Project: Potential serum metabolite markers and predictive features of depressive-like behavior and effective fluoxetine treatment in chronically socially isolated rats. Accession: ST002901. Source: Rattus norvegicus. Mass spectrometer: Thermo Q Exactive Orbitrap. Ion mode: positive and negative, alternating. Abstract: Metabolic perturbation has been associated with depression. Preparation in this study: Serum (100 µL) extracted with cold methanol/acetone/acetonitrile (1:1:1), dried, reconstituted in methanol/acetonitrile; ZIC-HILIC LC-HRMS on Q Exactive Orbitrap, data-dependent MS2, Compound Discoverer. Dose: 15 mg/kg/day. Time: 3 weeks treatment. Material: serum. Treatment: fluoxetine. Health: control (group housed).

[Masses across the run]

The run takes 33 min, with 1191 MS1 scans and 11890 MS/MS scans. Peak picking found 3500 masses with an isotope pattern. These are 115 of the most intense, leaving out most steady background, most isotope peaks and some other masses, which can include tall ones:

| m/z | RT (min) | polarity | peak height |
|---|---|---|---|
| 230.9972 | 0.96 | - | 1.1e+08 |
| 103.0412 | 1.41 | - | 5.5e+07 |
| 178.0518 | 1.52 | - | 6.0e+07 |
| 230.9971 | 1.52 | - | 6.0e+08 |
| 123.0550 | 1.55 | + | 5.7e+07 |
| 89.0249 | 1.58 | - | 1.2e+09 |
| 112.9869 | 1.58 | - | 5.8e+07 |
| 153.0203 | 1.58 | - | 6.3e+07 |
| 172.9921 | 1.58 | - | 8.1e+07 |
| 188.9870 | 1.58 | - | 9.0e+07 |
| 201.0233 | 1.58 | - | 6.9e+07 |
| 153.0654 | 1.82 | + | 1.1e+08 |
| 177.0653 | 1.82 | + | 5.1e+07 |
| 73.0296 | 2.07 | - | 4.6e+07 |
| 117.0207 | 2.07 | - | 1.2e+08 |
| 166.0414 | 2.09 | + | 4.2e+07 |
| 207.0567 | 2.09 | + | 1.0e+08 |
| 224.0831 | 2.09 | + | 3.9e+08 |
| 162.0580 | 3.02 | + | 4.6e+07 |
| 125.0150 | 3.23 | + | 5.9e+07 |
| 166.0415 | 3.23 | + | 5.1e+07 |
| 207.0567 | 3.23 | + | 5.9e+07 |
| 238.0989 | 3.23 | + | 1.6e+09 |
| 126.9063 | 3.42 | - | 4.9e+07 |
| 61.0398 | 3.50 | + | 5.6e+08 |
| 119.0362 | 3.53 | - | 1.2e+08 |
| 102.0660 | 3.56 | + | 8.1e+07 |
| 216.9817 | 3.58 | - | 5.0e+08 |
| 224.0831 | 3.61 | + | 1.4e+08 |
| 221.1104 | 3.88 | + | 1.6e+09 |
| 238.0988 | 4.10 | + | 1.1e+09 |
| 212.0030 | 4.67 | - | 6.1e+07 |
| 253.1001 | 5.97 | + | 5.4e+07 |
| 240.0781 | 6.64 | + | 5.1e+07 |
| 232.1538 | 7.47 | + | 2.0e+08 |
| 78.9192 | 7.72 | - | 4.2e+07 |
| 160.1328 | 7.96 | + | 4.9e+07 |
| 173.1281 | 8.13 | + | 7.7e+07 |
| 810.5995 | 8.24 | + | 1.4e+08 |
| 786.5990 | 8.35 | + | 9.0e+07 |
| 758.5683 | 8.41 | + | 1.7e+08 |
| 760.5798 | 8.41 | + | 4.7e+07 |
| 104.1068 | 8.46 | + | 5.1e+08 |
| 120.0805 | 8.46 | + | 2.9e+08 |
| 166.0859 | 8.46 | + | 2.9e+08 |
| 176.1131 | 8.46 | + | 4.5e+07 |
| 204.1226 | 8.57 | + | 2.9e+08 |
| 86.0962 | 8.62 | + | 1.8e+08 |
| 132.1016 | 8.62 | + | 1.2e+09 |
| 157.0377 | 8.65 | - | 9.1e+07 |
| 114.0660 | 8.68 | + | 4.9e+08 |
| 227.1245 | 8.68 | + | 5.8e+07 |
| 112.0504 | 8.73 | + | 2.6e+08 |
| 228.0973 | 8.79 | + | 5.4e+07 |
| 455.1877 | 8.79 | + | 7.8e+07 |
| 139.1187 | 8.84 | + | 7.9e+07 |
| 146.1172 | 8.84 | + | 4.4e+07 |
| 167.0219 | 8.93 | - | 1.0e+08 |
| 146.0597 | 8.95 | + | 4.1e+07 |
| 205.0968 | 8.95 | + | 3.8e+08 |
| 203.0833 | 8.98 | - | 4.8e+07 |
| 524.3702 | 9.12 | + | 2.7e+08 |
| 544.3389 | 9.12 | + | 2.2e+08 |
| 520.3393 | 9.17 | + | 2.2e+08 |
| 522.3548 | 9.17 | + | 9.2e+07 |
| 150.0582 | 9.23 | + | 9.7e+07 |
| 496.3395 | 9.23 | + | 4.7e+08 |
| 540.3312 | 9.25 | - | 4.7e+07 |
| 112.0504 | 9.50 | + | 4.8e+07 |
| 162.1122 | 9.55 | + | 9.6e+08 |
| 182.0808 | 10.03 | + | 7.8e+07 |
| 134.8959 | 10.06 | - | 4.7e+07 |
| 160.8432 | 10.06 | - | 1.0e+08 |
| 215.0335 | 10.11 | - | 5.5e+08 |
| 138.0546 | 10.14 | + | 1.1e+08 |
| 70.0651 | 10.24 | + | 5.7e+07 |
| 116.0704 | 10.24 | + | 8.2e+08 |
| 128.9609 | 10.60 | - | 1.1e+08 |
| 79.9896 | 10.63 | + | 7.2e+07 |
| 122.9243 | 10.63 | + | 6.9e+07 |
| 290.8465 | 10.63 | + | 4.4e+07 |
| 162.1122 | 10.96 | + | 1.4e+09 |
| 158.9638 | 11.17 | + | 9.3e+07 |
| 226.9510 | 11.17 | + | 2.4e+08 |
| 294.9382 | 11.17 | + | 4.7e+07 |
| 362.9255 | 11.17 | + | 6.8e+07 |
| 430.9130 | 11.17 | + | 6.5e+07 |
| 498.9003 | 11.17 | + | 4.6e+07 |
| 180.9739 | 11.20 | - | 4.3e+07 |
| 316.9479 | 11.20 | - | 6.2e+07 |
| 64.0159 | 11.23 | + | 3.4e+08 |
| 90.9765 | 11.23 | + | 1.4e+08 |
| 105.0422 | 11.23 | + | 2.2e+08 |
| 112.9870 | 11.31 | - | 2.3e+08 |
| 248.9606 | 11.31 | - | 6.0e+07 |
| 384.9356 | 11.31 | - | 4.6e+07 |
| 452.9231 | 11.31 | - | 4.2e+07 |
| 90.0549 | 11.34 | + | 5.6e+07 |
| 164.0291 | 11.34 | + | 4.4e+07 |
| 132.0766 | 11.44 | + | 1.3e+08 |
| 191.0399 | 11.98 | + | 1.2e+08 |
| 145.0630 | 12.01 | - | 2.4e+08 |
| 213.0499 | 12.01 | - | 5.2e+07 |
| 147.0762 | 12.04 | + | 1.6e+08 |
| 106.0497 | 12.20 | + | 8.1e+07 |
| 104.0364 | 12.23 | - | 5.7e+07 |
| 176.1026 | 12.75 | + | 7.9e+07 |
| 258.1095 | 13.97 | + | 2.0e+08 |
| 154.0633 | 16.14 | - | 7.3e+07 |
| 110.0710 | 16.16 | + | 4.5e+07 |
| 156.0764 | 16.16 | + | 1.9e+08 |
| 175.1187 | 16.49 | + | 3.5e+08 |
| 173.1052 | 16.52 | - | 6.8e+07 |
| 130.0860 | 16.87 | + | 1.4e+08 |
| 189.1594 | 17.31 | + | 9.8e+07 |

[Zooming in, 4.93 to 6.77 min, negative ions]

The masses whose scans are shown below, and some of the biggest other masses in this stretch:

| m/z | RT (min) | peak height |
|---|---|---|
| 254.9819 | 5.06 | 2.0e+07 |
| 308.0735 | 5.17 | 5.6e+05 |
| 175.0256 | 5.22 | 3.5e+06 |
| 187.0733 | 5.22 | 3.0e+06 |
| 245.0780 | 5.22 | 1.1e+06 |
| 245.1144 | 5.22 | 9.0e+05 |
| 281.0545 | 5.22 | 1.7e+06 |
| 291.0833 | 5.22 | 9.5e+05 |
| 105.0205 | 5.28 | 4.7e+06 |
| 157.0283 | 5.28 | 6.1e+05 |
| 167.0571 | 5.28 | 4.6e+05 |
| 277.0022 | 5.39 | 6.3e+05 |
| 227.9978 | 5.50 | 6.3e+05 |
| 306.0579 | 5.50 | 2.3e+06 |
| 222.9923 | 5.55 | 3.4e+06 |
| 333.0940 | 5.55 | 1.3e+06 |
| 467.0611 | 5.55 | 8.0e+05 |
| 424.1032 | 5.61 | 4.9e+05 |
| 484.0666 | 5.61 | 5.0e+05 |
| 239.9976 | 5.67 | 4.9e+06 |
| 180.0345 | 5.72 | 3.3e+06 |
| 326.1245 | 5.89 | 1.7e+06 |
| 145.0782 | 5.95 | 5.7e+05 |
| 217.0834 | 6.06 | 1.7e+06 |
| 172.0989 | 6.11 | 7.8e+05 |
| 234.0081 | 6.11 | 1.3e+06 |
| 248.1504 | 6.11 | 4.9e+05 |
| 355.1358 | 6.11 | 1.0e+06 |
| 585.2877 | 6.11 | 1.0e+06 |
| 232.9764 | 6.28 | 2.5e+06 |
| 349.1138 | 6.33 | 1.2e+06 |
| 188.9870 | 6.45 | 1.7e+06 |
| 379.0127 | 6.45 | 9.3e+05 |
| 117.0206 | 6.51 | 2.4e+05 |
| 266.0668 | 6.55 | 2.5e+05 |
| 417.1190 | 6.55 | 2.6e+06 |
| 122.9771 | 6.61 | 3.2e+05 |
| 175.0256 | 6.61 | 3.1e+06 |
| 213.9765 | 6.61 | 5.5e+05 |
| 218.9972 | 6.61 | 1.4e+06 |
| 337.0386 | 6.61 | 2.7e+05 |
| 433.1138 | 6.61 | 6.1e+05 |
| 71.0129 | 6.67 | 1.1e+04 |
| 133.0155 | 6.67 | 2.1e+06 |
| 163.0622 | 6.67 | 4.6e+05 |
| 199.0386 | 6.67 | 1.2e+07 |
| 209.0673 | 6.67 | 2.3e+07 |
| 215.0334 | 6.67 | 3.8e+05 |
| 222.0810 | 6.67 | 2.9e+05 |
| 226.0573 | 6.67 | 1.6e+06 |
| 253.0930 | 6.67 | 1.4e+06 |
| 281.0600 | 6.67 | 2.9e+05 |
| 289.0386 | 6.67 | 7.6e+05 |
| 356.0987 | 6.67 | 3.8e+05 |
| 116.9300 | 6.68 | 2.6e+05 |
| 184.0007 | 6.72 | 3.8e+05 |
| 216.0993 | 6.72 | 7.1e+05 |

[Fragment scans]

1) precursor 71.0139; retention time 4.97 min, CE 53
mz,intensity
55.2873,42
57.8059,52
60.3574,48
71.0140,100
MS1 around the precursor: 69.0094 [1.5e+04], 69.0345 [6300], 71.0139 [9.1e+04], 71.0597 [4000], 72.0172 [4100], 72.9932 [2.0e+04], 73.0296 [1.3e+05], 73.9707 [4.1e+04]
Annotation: Ion formula probably C3H3O2-. Another ion of the same compound would help confirm this. Much of the strong signal is not assigned to this ion.

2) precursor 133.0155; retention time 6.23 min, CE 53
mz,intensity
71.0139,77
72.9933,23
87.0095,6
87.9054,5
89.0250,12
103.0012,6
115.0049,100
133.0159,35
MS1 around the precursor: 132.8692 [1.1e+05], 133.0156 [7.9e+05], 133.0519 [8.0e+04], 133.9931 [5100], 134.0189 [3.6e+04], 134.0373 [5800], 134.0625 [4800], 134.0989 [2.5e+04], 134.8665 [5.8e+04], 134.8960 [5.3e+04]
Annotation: Precursor loses H2O to 115.0049.

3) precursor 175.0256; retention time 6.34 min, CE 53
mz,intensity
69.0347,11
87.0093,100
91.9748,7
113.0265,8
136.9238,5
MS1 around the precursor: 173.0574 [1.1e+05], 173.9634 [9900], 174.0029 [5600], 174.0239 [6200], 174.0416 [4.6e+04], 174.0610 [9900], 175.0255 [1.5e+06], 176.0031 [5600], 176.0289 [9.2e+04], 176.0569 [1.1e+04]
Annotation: Ion formula probably C6H7O6-. Confidence 0.86.
Peak assignments:
87.0093 = C3H3O3- (loss of C3H4O3)
69.0347 = C4H5O-

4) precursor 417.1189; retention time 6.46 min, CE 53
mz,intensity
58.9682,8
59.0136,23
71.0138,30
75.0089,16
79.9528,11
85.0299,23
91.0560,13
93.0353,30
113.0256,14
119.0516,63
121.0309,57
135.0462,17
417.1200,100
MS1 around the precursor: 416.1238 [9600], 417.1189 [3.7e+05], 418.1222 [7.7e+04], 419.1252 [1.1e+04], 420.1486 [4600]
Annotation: Ion formula probably C21H21O9-. Confidence 0.57.
Ranked candidates for C21H22O9 [M-H]-:
Equol 7-O-glucuronide, O=C(O)C1OC(Oc2ccc3c(c2)OCC(c2ccc(O)cc2)C3)C(O)C(O)C1O 0.24
not listed 0.76
Peak assignments:
417.1200 = C21H21O9- (precursor)
135.0462 = C8H7O2-
121.0309 = C7H5O2-
119.0516 = C8H7O-
113.0256 = C5H5O3-
93.0353 = C6H5O-
91.0560 = C7H7-
85.0299 = C4H5O2-
75.0089 = C2H3O3-
71.0138 = C3H3O2-
59.0136 = C2H3O2-

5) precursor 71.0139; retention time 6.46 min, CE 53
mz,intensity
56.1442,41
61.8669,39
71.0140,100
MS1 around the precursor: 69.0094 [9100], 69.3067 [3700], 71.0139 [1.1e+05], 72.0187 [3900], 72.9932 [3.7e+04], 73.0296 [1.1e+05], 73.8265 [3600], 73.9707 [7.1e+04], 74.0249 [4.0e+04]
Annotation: Ion formula probably C3H3O2-. Another ion of the same compound would help confirm this.

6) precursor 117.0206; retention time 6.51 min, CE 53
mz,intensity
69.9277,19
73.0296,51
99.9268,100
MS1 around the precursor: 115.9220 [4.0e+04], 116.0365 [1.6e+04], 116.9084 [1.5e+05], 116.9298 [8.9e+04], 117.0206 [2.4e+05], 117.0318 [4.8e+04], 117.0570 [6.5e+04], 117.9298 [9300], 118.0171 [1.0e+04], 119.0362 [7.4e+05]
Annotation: Reads as inorganic or metal-containing ion. Confidence 0.80. The spectrum may be mixed.

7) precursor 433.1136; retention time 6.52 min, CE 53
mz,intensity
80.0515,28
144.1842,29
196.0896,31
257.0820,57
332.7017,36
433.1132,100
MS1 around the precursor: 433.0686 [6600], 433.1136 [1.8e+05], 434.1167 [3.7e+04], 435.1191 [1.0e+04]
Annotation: Ion formula probably C21H21O10-.

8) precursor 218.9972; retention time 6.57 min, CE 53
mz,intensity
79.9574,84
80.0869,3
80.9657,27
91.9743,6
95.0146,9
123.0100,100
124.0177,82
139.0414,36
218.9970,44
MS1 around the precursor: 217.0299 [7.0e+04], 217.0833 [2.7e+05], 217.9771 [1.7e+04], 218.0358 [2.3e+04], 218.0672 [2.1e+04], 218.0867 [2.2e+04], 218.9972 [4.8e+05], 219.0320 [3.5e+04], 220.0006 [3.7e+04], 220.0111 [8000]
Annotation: Ion C7H7O6S-, likely [M-H]- of C7H8O6S; structure open. Confidence 0.94. Class: Organic sulfuric acids and derivatives.
Ranked candidates for C7H8O6S [M-H]-:
(4-hydroxy-2-methoxyphenyl) hydrogen sulfate, COc1cc(O)ccc1OS(=O)(=O)O 0.14
COc1cc(OS(=O)(=O)O)ccc1O (in silico) 0.09
not listed 0.77
Peak assignments:
218.9970 = C7H7O6S- (precursor)
139.0414 = C7H7O3- (loss of SO3)
124.0177 = C6H4O3-•
95.0146 = C5H3O2-
80.9657 = HO3S-

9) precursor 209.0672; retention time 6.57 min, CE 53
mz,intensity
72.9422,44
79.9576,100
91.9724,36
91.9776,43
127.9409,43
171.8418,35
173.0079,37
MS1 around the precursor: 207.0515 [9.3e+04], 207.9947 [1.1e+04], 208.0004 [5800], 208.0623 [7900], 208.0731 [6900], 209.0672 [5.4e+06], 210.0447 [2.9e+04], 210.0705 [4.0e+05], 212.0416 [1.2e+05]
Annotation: Ion formula probably C7H13O7-. Another ion of the same compound would help confirm this. Much of the strong signal is not assigned to this ion.

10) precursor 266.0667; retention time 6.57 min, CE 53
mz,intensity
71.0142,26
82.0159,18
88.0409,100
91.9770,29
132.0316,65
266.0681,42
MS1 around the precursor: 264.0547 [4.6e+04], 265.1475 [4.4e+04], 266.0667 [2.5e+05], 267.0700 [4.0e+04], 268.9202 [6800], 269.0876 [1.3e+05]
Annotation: Ion C12H12NO6-, likely [M-H]- of C12H13NO6; structure open. Confidence 0.81. Class: Carboxylic acids and derivatives.
Ranked candidates for C12H13NO6 [M-H]-:
2-[(2-phenoxyacetyl)amino]butanedioic acid, O=C(O)CC(NC(=O)COc1ccccc1)C(=O)O 0.16
2-[[2-(4-hydroxyphenyl)acetyl]amino]butanedioic acid, O=C(O)CC(NC(=O)Cc1ccc(O)cc1)C(=O)O (in silico) 0.10
not listed 0.74
Peak assignments:
266.0681 = C12H12NO6- (precursor)
132.0316 = C4H6NO4-
88.0409 = C3H6NO2-
71.0142 = C3H3O2-

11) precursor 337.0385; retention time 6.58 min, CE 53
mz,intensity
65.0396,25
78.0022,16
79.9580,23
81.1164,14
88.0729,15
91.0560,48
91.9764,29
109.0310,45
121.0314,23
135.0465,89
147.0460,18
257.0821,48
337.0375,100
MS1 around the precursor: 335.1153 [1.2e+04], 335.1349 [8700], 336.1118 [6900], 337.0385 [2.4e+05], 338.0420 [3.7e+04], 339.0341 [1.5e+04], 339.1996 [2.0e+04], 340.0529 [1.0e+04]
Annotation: Precursor loses SO3 to 257.0821.

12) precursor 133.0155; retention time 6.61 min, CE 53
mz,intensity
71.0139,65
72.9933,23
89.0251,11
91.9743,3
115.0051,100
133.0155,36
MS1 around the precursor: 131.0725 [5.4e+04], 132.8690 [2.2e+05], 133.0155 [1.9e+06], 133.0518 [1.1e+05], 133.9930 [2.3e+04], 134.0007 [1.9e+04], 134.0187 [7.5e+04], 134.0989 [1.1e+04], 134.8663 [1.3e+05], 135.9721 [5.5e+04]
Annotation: Precursor loses H2O to 115.0051, CO2 to 89.0251.

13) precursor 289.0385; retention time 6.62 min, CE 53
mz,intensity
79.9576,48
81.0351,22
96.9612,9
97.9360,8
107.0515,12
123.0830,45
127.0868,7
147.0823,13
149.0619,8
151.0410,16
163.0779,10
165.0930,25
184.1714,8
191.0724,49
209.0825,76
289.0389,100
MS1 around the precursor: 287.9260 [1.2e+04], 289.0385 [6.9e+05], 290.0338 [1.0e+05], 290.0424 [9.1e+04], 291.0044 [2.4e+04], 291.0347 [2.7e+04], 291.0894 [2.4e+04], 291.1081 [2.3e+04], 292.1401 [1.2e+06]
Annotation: Ion C11H13O7S-, likely [M-H]- of C11H14O7S; structure open. Confidence 0.80.
Peak assignments:
289.0389 = C11H13O7S- (precursor)
209.0825 = C11H13O4- (loss of SO3)
191.0724 = C11H11O3- (loss of H2O4S)
165.0930 = C10H13O2-
163.0779 = C10H11O2-
151.0410 = C8H7O3-
149.0619 = C9H9O2-
147.0823 = C10H11O-
107.0515 = C7H7O-
96.9612 = HO4S-
81.0351 = C5H5O-

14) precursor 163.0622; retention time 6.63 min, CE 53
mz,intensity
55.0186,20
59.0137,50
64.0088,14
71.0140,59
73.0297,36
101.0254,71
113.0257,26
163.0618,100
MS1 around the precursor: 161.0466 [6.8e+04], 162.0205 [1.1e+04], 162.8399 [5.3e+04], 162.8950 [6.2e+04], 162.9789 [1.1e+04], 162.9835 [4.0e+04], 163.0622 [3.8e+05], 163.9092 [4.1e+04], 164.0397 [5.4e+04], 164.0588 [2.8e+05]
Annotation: Appears at about the same time as scan 9, and together they fit one molecule, C6H12O5, as [M+HCOO]- there and [M-H]- here. That would make the ion C6H11O5-.
Peak assignments:
163.0618 = C6H11O5- (precursor)
113.0257 = C5H5O3-
101.0254 = C4H5O3- (loss of C2H6O2)
73.0297 = C3H5O2- (loss of C3H6O3)
71.0140 = C3H3O2- (loss of C3H8O3)
59.0137 = C2H3O2-
55.0186 = C3H3O-

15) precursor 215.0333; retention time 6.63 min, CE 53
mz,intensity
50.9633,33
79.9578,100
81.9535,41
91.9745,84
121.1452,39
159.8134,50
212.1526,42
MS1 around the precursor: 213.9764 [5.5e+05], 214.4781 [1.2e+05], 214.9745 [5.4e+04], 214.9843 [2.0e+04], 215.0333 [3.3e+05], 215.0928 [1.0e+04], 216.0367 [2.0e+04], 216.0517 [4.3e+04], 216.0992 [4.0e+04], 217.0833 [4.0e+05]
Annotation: Reads as inorganic or metal-containing ion. Confidence 0.65.

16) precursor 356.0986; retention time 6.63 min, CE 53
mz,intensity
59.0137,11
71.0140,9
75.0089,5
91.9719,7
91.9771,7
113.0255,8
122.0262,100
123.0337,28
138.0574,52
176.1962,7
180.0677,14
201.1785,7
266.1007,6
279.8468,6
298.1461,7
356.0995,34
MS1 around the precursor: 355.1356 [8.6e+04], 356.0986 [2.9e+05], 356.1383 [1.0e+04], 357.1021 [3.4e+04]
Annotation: Ion formula probably C15H18NO9-. Confidence 0.51.
Peak assignments:
356.0995 = C15H18NO9- (precursor)
180.0677 = C9H10NO3-
138.0574 = C7H8NO2-
123.0337 = C6H5NO2-•
113.0255 = C5H5O3-
75.0089 = C2H3O3-
71.0140 = C3H3O2-
59.0137 = C2H3O2-

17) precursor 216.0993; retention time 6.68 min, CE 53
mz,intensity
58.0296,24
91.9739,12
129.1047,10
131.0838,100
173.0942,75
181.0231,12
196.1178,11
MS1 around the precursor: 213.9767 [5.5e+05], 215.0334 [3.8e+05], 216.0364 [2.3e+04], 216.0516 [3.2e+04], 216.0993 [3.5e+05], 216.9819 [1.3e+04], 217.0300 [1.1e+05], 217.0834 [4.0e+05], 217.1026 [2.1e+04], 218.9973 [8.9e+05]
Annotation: Acetylcitrulline, CC(=O)NC(CCCNC(N)=O)C(=O)O; C8H15N3O4, [M-H]-. No standard was run. Confidence 0.94.
Ranked candidates for C8H15N3O4 [M-H]-:
Acetylcitrulline, CC(=O)NC(CCCNC(N)=O)C(=O)O 0.94
not listed 0.06
Peak assignments:
173.0942 = C7H13N2O3- (loss of HNCO)
131.0838 = C5H11N2O2- (loss of C3H3NO2)
129.1047 = C6H13N2O- (loss of C2HNO3)
58.0296 = C2H4NO-

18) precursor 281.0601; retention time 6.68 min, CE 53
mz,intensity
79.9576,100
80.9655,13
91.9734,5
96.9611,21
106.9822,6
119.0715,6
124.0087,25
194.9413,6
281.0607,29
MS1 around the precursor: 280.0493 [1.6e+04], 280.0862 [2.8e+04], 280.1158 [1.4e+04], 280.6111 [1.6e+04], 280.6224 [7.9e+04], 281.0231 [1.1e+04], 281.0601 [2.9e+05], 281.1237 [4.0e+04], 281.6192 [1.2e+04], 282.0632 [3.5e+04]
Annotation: Reads as inorganic or metal-containing ion. Confidence 0.80.

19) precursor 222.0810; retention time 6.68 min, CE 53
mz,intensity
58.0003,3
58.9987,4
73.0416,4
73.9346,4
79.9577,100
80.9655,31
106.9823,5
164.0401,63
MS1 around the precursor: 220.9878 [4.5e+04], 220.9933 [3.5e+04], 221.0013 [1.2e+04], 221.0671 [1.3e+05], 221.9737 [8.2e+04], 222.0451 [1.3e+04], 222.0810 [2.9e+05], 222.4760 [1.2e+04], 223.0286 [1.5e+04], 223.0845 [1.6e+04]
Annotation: Likely calcium adduct ion: CaC10H16NO2-. Confidence 0.73.

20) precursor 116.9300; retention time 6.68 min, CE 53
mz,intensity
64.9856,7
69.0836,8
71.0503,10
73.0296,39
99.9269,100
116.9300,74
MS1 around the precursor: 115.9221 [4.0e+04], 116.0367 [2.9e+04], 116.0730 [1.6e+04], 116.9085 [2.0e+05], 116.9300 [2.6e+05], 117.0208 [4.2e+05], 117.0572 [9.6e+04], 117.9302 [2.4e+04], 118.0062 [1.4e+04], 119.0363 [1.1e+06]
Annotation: No annotation. The spectrum may be mixed.

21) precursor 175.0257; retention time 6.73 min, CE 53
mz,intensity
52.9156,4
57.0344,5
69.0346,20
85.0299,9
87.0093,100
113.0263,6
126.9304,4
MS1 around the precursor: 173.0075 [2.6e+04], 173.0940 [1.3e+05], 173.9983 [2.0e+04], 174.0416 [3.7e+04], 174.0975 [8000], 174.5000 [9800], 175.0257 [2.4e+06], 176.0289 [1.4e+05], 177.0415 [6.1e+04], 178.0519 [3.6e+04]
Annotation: The ion at 87.0093 would be the monomer if this is a proton-bound dimer.

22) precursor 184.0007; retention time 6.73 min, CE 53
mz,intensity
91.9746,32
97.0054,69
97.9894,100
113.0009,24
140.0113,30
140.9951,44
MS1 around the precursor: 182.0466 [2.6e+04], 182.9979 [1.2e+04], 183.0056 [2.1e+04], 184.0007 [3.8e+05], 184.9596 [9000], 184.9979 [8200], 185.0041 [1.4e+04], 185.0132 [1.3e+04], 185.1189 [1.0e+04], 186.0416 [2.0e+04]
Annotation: Precursor loses HNCO to 140.9951, CO2 to 140.0113.

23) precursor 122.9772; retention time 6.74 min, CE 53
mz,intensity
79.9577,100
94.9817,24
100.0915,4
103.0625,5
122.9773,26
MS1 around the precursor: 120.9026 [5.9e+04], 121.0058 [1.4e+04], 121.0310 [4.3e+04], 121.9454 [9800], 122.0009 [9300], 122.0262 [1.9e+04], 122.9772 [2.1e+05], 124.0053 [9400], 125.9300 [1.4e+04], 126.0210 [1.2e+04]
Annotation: Reads as inorganic or metal-containing ion. Confidence 0.65.

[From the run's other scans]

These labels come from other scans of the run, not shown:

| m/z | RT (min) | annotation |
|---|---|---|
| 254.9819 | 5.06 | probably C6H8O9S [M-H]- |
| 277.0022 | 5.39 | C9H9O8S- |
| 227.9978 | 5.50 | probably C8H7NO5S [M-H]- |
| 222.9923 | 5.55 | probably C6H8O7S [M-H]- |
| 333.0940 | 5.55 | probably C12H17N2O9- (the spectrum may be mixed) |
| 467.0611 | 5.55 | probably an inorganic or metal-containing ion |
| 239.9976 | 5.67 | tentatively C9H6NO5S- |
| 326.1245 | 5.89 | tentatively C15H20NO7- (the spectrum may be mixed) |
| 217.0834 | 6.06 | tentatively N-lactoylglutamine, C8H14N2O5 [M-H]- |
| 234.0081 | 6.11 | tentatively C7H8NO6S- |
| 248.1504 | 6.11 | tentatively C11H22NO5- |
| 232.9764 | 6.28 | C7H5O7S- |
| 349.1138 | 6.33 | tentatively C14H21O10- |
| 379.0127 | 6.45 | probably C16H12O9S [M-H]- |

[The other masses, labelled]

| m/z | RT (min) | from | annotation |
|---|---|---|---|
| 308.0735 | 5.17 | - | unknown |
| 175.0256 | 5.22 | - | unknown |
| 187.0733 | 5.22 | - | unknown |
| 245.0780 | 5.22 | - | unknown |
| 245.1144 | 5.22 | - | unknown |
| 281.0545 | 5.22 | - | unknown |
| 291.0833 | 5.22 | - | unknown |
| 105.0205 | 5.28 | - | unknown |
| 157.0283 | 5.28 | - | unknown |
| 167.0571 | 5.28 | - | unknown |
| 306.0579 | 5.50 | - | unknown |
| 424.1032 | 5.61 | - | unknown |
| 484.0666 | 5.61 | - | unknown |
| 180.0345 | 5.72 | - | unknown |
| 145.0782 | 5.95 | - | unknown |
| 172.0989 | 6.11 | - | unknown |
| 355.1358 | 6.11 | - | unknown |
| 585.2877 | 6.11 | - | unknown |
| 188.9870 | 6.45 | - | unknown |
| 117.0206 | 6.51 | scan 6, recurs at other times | probably an inorganic or metal-containing ion (perhaps background, or a peak's tail) |
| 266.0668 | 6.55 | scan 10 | probably C12H13NO6 [M-H]- |
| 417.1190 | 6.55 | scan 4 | tentatively C21H21O9- |
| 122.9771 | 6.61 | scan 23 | probably an inorganic or metal-containing ion |
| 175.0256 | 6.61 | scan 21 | unknown |
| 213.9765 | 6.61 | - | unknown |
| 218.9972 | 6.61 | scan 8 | probably C7H8O6S [M-H]- |
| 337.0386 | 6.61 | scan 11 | unknown |
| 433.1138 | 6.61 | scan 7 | tentatively C21H21O10- |
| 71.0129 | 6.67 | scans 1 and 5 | tentatively C3H3O2- (the spectrum may be mixed) |
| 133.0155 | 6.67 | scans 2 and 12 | unknown |
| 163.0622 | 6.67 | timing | probably [M-H]- of the molecule that gives 209.0673 (tentatively C6H12O5) |
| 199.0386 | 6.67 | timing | probably [M+Cl]- of the molecule that gives 209.0673 (tentatively C6H12O5) |
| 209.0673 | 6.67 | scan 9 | tentatively C7H13O7- (the spectrum may be mixed), which with 163.0622, 199.0386 and 226.0573 fits [M+HCOO]- of C6H12O5 |
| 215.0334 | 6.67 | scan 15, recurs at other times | probably an inorganic or metal-containing ion (perhaps background, or a peak's tail) |
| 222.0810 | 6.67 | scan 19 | probably a calcium adduct ion |
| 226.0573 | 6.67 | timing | probably [M+NO3]- of the molecule that gives 209.0673 (tentatively C6H12O5) |
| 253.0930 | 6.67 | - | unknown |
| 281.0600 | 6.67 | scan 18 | probably an inorganic or metal-containing ion |
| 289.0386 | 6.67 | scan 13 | probably C11H14O7S [M-H]- |
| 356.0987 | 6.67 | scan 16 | tentatively C15H18NO9- |
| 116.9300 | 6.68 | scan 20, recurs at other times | unknown (perhaps background, or a peak's tail) |
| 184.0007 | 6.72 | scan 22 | unknown |
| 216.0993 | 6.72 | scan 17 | Acetylcitrulline, C8H15N3O4 [M-H]- |

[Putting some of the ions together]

- At 6.67 min, 4 masses probably come from one molecule, C6H12O5: 209.0673 [M+HCOO]-, 163.0622 [M-H]-, 199.0386 [M+Cl]- and 226.0573 [M+NO3]-.